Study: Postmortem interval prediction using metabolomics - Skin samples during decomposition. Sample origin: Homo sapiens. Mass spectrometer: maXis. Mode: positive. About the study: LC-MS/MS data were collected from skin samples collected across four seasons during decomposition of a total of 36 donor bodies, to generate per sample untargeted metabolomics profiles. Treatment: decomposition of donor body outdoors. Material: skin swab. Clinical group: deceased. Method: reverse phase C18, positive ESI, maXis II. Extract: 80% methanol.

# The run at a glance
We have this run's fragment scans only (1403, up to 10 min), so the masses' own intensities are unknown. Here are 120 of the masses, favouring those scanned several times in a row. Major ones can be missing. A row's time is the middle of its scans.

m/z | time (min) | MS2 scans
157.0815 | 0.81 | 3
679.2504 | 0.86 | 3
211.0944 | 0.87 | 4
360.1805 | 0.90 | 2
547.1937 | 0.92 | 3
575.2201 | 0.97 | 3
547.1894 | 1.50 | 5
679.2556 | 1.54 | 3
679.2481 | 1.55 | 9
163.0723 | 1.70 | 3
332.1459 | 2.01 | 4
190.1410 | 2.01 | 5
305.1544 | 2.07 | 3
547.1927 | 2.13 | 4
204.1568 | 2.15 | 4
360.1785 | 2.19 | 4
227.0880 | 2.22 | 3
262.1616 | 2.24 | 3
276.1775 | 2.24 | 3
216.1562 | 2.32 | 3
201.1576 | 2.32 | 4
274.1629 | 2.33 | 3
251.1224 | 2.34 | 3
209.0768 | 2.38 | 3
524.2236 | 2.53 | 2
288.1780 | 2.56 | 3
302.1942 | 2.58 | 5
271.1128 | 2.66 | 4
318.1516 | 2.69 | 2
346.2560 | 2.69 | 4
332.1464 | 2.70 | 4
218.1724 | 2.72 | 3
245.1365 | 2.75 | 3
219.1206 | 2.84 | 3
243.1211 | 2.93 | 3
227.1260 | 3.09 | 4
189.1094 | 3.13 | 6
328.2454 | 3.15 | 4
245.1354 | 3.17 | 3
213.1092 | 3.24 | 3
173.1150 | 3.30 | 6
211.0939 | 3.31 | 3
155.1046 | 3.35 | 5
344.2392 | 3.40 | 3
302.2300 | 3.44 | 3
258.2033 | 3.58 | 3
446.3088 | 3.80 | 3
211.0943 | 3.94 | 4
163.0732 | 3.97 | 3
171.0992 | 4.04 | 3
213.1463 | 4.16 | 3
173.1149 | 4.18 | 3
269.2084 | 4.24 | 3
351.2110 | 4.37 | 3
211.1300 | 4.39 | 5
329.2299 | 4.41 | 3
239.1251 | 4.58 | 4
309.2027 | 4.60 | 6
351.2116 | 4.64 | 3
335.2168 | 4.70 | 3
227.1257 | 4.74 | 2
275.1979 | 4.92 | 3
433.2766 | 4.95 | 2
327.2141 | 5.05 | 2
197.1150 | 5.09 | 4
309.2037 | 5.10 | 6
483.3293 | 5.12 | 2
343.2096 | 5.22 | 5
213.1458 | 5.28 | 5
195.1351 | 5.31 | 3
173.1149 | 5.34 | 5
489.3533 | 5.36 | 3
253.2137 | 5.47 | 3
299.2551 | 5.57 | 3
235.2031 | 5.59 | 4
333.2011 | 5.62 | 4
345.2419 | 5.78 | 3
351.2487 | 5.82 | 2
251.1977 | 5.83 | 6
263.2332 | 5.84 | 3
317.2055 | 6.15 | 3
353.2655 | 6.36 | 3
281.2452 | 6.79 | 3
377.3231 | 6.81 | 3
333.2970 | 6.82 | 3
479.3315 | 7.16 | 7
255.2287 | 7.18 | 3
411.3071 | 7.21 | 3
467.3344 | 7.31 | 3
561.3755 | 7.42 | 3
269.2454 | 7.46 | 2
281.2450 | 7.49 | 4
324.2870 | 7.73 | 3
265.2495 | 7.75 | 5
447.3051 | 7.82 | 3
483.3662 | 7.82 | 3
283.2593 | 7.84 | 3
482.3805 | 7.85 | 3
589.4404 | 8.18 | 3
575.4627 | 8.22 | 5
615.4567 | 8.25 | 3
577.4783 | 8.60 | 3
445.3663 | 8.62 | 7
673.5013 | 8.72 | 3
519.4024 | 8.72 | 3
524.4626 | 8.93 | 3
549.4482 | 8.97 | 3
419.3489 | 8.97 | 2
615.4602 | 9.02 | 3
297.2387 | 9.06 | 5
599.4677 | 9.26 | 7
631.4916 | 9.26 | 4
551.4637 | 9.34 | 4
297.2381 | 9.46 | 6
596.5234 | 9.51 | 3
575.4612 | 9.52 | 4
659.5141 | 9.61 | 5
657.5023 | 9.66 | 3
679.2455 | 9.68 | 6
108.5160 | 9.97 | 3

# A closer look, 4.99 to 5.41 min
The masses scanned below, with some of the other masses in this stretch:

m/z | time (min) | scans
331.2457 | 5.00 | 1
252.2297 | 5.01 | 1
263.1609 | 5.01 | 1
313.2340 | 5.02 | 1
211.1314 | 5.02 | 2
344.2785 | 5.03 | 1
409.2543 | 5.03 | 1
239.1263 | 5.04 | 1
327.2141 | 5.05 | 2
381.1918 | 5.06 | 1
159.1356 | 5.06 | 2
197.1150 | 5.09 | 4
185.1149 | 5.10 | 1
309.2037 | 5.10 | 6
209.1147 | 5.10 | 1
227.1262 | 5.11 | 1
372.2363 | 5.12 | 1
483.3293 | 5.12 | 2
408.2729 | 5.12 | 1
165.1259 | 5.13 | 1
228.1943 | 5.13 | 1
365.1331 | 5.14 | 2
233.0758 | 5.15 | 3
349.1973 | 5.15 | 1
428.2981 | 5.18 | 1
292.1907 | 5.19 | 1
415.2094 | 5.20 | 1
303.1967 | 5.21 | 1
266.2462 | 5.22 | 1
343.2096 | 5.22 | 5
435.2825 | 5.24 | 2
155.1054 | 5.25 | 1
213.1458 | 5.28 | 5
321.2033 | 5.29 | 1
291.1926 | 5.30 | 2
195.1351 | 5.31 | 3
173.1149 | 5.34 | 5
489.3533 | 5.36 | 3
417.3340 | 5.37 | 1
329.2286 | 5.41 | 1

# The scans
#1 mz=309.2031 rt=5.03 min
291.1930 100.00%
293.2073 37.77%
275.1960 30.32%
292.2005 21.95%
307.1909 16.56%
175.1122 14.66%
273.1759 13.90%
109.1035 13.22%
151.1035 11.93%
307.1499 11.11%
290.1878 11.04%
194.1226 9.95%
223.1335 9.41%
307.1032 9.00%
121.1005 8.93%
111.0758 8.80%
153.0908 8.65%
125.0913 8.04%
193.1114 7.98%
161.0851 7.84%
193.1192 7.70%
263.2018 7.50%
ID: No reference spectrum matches. No formula scored well. Mass differences fit H2O to 291.1930.

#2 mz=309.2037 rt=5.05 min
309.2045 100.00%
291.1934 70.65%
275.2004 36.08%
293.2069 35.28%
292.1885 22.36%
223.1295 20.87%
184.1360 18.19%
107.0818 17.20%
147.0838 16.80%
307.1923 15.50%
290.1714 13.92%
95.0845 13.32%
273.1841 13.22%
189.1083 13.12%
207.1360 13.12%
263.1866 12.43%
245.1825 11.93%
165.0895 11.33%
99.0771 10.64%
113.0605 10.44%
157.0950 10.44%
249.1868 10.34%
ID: Ion formula probably C18H29O4+. A better scan would help confirm this.

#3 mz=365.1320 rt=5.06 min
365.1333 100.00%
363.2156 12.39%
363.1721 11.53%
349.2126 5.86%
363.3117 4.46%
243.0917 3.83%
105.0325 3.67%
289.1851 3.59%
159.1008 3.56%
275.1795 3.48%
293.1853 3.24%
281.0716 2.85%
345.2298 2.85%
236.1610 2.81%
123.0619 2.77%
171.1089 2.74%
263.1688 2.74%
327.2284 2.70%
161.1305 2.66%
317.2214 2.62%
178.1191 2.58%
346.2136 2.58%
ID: Ion formula probably C20H22NaO5+. This ion alone may not settle the call.

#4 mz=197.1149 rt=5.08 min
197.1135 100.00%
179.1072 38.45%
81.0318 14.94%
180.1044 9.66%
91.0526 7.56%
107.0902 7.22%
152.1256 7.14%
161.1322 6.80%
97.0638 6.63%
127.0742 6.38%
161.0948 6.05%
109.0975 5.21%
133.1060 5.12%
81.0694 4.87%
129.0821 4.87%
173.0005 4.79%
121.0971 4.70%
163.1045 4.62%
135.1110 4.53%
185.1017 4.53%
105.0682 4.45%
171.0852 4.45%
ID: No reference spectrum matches. Ranked ion formulas (unconfirmed): C11H17O3+ 0.61. The first would be C11H16O3 as [M+H]+. Assuming C11H17O3+: peaks explained: 179.1072 C11H15O2+, 161.0948 C11H13O+, 127.0742 C7H11O2+, 105.0682 C8H9+, 97.0638 C6H9O+, 91.0526 C7H7+, 81.0694 C6H9+, 81.0318 C5H5O+. Mass differences fit 2 H2O to 161.0948.

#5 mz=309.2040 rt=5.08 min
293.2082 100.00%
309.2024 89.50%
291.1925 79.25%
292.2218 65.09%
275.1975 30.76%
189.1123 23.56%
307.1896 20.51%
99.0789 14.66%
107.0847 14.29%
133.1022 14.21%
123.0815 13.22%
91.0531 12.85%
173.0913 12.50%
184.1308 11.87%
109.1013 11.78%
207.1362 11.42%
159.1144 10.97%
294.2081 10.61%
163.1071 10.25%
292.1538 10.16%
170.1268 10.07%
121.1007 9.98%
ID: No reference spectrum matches. No formula scored well. Mass differences fit H2O to 291.1925.

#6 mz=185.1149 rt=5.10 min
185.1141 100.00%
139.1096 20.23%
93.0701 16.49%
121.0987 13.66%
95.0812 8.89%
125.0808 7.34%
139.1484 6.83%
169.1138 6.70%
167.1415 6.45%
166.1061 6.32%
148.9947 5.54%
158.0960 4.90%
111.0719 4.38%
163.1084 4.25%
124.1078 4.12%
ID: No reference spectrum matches. No formula scored well. Mass differences fit CH2O2 to 139.1096, CH2O2 + H2O to 121.0987.

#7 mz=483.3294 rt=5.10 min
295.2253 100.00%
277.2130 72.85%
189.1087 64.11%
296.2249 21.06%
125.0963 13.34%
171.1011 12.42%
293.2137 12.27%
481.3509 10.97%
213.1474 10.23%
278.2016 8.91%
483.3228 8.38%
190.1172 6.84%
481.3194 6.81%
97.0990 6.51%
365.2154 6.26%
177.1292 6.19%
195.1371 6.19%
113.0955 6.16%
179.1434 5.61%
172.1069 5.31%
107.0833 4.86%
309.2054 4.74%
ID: Ion formula probably C27H47O7+. The call may need more than this one scan. Some main peaks are unassigned, so the spectrum may be mixed.

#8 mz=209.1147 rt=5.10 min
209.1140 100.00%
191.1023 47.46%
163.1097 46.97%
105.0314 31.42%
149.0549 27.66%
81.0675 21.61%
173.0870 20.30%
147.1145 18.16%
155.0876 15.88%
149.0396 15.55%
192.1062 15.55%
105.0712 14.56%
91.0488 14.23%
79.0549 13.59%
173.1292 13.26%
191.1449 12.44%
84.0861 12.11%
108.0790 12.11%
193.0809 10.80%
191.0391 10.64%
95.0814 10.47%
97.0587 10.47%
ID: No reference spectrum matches. No formula scored well. Mass differences fit CH2O2 to 163.1097.

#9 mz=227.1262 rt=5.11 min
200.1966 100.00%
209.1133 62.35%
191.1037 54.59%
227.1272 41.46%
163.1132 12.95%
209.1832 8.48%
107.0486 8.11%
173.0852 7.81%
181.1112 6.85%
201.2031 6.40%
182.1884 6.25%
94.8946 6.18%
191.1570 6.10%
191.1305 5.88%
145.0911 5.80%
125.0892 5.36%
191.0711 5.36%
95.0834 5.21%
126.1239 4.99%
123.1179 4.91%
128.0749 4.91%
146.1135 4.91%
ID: Ion formula probably C12H19O4+. A better scan would help confirm this.

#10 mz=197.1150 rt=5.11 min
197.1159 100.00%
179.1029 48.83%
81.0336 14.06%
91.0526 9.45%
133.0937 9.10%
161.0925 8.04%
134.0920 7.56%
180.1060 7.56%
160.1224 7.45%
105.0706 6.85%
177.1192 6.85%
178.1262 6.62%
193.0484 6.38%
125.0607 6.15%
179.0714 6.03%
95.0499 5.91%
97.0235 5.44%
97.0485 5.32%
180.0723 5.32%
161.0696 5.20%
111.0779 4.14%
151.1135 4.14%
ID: Ion formula C11H17O3+; adduct and structure open. A better scan would help confirm this.

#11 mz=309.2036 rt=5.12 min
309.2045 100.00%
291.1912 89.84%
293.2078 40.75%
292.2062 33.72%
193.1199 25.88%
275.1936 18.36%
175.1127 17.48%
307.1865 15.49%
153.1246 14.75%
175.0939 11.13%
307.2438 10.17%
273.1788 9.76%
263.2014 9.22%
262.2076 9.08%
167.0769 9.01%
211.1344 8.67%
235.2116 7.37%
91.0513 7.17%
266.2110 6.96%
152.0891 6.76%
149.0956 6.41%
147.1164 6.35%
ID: Ion formula C18H29O4+; adduct and structure open. A better scan would help confirm this.

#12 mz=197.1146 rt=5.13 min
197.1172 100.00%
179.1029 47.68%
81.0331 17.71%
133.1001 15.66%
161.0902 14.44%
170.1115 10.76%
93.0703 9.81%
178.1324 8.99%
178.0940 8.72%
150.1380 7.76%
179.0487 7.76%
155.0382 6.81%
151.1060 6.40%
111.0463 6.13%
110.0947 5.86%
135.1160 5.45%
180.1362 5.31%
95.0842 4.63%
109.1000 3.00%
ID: Ion formula C11H17O3+; adduct and structure open. A better scan would help confirm this.

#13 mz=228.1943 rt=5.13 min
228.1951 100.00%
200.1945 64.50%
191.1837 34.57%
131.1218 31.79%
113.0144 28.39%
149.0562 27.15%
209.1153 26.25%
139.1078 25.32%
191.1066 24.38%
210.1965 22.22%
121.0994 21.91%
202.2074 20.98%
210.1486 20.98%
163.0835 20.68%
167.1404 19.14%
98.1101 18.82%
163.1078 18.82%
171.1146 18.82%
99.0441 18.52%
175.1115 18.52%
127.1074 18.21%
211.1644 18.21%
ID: Ion formula C13H26NO2+; adduct and structure open. A better scan would help confirm this. Some main peaks are unassigned, so the spectrum may be mixed.

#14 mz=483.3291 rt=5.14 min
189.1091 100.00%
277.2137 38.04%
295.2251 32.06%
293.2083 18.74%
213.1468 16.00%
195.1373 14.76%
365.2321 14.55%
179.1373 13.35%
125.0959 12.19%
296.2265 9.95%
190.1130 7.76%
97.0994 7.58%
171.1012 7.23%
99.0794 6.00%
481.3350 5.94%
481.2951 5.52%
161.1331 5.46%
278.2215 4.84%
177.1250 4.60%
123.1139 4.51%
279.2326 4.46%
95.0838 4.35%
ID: Ion formula probably C27H47O7+. The call may need more than this one scan. Confidence 0.56.
Fragment ions:
- m/z 95.0838 C7H11+
- m/z 99.0794 C6H11O+
- m/z 125.0959 C8H13O+
- m/z 161.1331 C12H17+
- m/z 171.1012 C9H15O3+
- m/z 195.1373 C12H19O2+
- m/z 213.1468 C12H21O3+
- m/z 277.2137 C18H29O2+
- m/z 279.2326 C18H31O2+
- m/z 293.2083 C18H29O3+ (C9H18O4 lost)
- m/z 295.2251 C18H31O3+ (C9H16O4 lost)
- m/z 365.2321 C21H33O5+ (C6H14O2 lost)

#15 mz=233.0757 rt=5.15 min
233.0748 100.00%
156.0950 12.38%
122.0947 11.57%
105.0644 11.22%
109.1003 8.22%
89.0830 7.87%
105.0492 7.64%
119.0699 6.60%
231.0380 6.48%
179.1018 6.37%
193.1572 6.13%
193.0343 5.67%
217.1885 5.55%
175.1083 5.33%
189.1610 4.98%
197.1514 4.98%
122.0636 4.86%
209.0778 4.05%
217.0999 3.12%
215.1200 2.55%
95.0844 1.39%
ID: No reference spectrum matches. No formula scored well. Fragments with one fitting formula: 119.0699 C5H11O3+, 105.0644 C3H9N2O2+.

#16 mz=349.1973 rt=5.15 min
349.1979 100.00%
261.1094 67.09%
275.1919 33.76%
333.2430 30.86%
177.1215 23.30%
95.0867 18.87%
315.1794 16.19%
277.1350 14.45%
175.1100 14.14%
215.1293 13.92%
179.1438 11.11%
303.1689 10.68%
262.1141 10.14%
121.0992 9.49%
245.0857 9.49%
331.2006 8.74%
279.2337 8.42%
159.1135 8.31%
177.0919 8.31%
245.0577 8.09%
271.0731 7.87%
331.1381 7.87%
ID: Ion formula probably C20H29O5+. A better scan would help confirm this.

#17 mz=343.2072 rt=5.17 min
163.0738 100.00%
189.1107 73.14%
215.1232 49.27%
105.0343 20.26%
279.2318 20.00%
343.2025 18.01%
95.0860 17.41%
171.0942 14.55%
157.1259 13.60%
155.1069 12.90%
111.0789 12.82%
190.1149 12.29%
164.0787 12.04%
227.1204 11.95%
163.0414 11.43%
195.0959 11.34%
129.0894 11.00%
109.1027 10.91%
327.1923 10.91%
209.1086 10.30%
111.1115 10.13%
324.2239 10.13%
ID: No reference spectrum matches. No formula scored well. Fragments with one fitting formula: 109.1027 C8H13+, 95.0860 C7H11+.

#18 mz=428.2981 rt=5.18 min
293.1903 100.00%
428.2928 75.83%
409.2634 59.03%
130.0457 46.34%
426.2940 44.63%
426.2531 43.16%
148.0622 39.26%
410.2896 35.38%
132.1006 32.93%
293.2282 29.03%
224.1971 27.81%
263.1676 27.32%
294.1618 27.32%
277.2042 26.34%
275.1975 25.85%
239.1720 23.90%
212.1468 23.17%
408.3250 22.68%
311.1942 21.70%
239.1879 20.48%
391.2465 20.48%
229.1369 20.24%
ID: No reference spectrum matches. No formula scored well. Mass differences fit H2O to 410.2896.

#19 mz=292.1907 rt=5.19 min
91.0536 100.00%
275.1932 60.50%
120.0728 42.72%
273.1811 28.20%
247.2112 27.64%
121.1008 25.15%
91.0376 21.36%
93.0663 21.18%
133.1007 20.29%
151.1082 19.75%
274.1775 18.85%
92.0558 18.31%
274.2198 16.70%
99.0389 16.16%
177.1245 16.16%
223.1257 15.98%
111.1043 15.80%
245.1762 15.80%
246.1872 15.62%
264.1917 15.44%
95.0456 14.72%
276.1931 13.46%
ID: Ion formula probably C17H26NO3+.

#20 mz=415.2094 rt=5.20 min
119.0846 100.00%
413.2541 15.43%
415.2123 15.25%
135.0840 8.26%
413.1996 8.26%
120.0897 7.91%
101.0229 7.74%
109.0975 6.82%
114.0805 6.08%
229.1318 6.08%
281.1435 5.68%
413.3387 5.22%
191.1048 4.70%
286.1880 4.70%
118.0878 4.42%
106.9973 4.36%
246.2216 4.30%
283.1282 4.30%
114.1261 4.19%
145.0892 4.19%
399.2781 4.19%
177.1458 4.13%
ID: Ion C24H31O6+, likely [M+H]+ of C24H30O6; structure open. Confidence 0.81.
Structure candidates for C24H30O6 [M+H]+, most likely first:
- Austinoneol, C=C1C2(C)CC3=C(C)C4(C=CC(=O)OC4(C)C)CCC3(C)C1(C(=O)OC)C(=O)C2O (10%)
- other (90%)
Fragment ions:
- m/z 101.0229 C4H5O3+
- m/z 106.9973 C2H3O5+
- m/z 119.0846 C9H11+
- m/z 191.1048 C12H15O2+
- m/z 415.2123 C24H31O6+ precursor

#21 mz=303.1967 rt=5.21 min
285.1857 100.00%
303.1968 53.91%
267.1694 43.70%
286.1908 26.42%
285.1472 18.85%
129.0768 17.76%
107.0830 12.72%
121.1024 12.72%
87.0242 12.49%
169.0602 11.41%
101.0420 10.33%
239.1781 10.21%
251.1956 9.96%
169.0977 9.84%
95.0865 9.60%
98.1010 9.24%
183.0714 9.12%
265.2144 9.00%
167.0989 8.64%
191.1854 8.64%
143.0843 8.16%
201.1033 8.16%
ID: Ion formula probably C19H27O3+.

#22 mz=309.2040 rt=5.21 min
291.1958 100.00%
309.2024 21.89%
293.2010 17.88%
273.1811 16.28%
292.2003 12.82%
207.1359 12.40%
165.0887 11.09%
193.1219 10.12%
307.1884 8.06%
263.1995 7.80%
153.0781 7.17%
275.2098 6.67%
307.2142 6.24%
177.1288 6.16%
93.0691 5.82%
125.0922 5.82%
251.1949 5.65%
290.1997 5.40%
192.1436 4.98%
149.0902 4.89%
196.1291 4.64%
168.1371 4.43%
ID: Ion formula probably C18H29O4+. A better scan would help confirm this. Confidence 0.89.
Fragment ions:
- m/z 93.0691 C7H9+
- m/z 177.1288 C12H17O+ (C6H12O3 lost)
- m/z 193.1219 C12H17O2+ (C6H12O2 lost)
- m/z 207.1359 C13H19O2+ (C5H10O2 lost)
- m/z 263.1995 C17H27O2+ (CH2O2 lost)
- m/z 291.1958 C18H27O3+ (H2O lost)

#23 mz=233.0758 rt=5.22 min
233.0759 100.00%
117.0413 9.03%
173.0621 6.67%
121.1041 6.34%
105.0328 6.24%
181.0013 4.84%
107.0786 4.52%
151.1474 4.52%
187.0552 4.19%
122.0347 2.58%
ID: Ion formula probably C11H14NaO4+. This ion alone may not settle the call.

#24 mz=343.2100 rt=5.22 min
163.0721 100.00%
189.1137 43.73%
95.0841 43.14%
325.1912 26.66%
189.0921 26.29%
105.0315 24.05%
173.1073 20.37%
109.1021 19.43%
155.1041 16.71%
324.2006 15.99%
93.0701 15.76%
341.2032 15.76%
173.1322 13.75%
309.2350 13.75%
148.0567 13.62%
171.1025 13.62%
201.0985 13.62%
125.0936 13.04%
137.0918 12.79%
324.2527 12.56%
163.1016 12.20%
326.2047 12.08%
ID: Ion formula probably C13H31N2O8+. The call may need more than this one scan.

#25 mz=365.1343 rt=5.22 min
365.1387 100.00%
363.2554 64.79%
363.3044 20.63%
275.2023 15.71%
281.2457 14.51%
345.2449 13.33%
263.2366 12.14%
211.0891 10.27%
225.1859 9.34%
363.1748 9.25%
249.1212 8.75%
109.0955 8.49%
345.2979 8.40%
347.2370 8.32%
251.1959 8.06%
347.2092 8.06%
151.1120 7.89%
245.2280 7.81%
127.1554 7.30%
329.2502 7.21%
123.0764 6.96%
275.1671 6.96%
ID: Ion formula C20H22NaO5+; adduct and structure open. This ion alone may not settle the call.

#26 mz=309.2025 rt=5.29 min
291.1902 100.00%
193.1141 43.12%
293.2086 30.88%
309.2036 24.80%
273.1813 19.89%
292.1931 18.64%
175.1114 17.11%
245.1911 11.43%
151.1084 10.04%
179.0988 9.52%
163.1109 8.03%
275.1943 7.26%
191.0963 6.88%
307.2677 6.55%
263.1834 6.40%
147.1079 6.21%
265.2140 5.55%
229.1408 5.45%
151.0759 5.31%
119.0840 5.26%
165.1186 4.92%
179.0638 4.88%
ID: Ion formula probably C18H29O4+. A better scan would help confirm this.

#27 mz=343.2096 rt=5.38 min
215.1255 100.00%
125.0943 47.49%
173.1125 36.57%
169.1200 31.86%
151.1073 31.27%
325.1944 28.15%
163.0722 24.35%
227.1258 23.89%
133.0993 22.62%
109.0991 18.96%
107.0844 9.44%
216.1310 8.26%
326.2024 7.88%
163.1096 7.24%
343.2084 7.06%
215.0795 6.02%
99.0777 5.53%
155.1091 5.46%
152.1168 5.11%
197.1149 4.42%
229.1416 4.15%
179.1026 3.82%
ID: Ion formula probably C13H31N2O8+. The call may need more than this one scan.

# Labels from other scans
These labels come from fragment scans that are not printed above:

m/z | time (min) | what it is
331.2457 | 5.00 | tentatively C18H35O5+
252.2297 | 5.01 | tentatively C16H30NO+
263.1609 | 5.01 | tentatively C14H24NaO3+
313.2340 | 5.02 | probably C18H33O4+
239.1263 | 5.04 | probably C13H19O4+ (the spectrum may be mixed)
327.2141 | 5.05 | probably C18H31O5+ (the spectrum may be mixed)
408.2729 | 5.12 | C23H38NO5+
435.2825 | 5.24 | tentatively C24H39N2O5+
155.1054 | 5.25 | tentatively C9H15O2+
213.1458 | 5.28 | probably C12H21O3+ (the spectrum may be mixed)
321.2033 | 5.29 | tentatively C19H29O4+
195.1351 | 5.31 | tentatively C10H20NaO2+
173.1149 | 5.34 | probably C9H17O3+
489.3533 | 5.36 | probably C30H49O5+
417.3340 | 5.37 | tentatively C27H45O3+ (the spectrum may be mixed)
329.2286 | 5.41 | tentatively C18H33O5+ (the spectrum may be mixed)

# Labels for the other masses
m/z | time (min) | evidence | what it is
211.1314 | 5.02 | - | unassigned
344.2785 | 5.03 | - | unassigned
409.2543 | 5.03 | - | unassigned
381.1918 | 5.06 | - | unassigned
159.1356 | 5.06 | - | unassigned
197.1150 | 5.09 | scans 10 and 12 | probably C11H17O3+
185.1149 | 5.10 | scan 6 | unassigned
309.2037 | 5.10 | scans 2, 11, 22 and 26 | tentatively C18H29O4+
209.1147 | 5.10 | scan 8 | unassigned
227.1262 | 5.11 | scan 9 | tentatively C12H19O4+
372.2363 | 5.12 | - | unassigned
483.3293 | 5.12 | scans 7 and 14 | tentatively C27H47O7+ (the spectrum may be mixed)
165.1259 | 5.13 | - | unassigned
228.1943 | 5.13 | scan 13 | probably C13H26NO2+ (the spectrum may be mixed)
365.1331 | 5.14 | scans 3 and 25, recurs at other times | tentatively C20H22NaO5+ (perhaps background, or a peak's tail)
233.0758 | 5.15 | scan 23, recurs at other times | tentatively C11H14NaO4+ (perhaps background, or a peak's tail)
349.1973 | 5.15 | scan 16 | tentatively C20H29O5+
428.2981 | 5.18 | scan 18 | unassigned
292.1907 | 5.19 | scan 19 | tentatively C17H26NO3+
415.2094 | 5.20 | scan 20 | probably C24H30O6 [M+H]+
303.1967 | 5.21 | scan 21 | tentatively C19H27O3+
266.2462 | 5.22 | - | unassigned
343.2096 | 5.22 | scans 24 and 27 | tentatively C13H31N2O8+
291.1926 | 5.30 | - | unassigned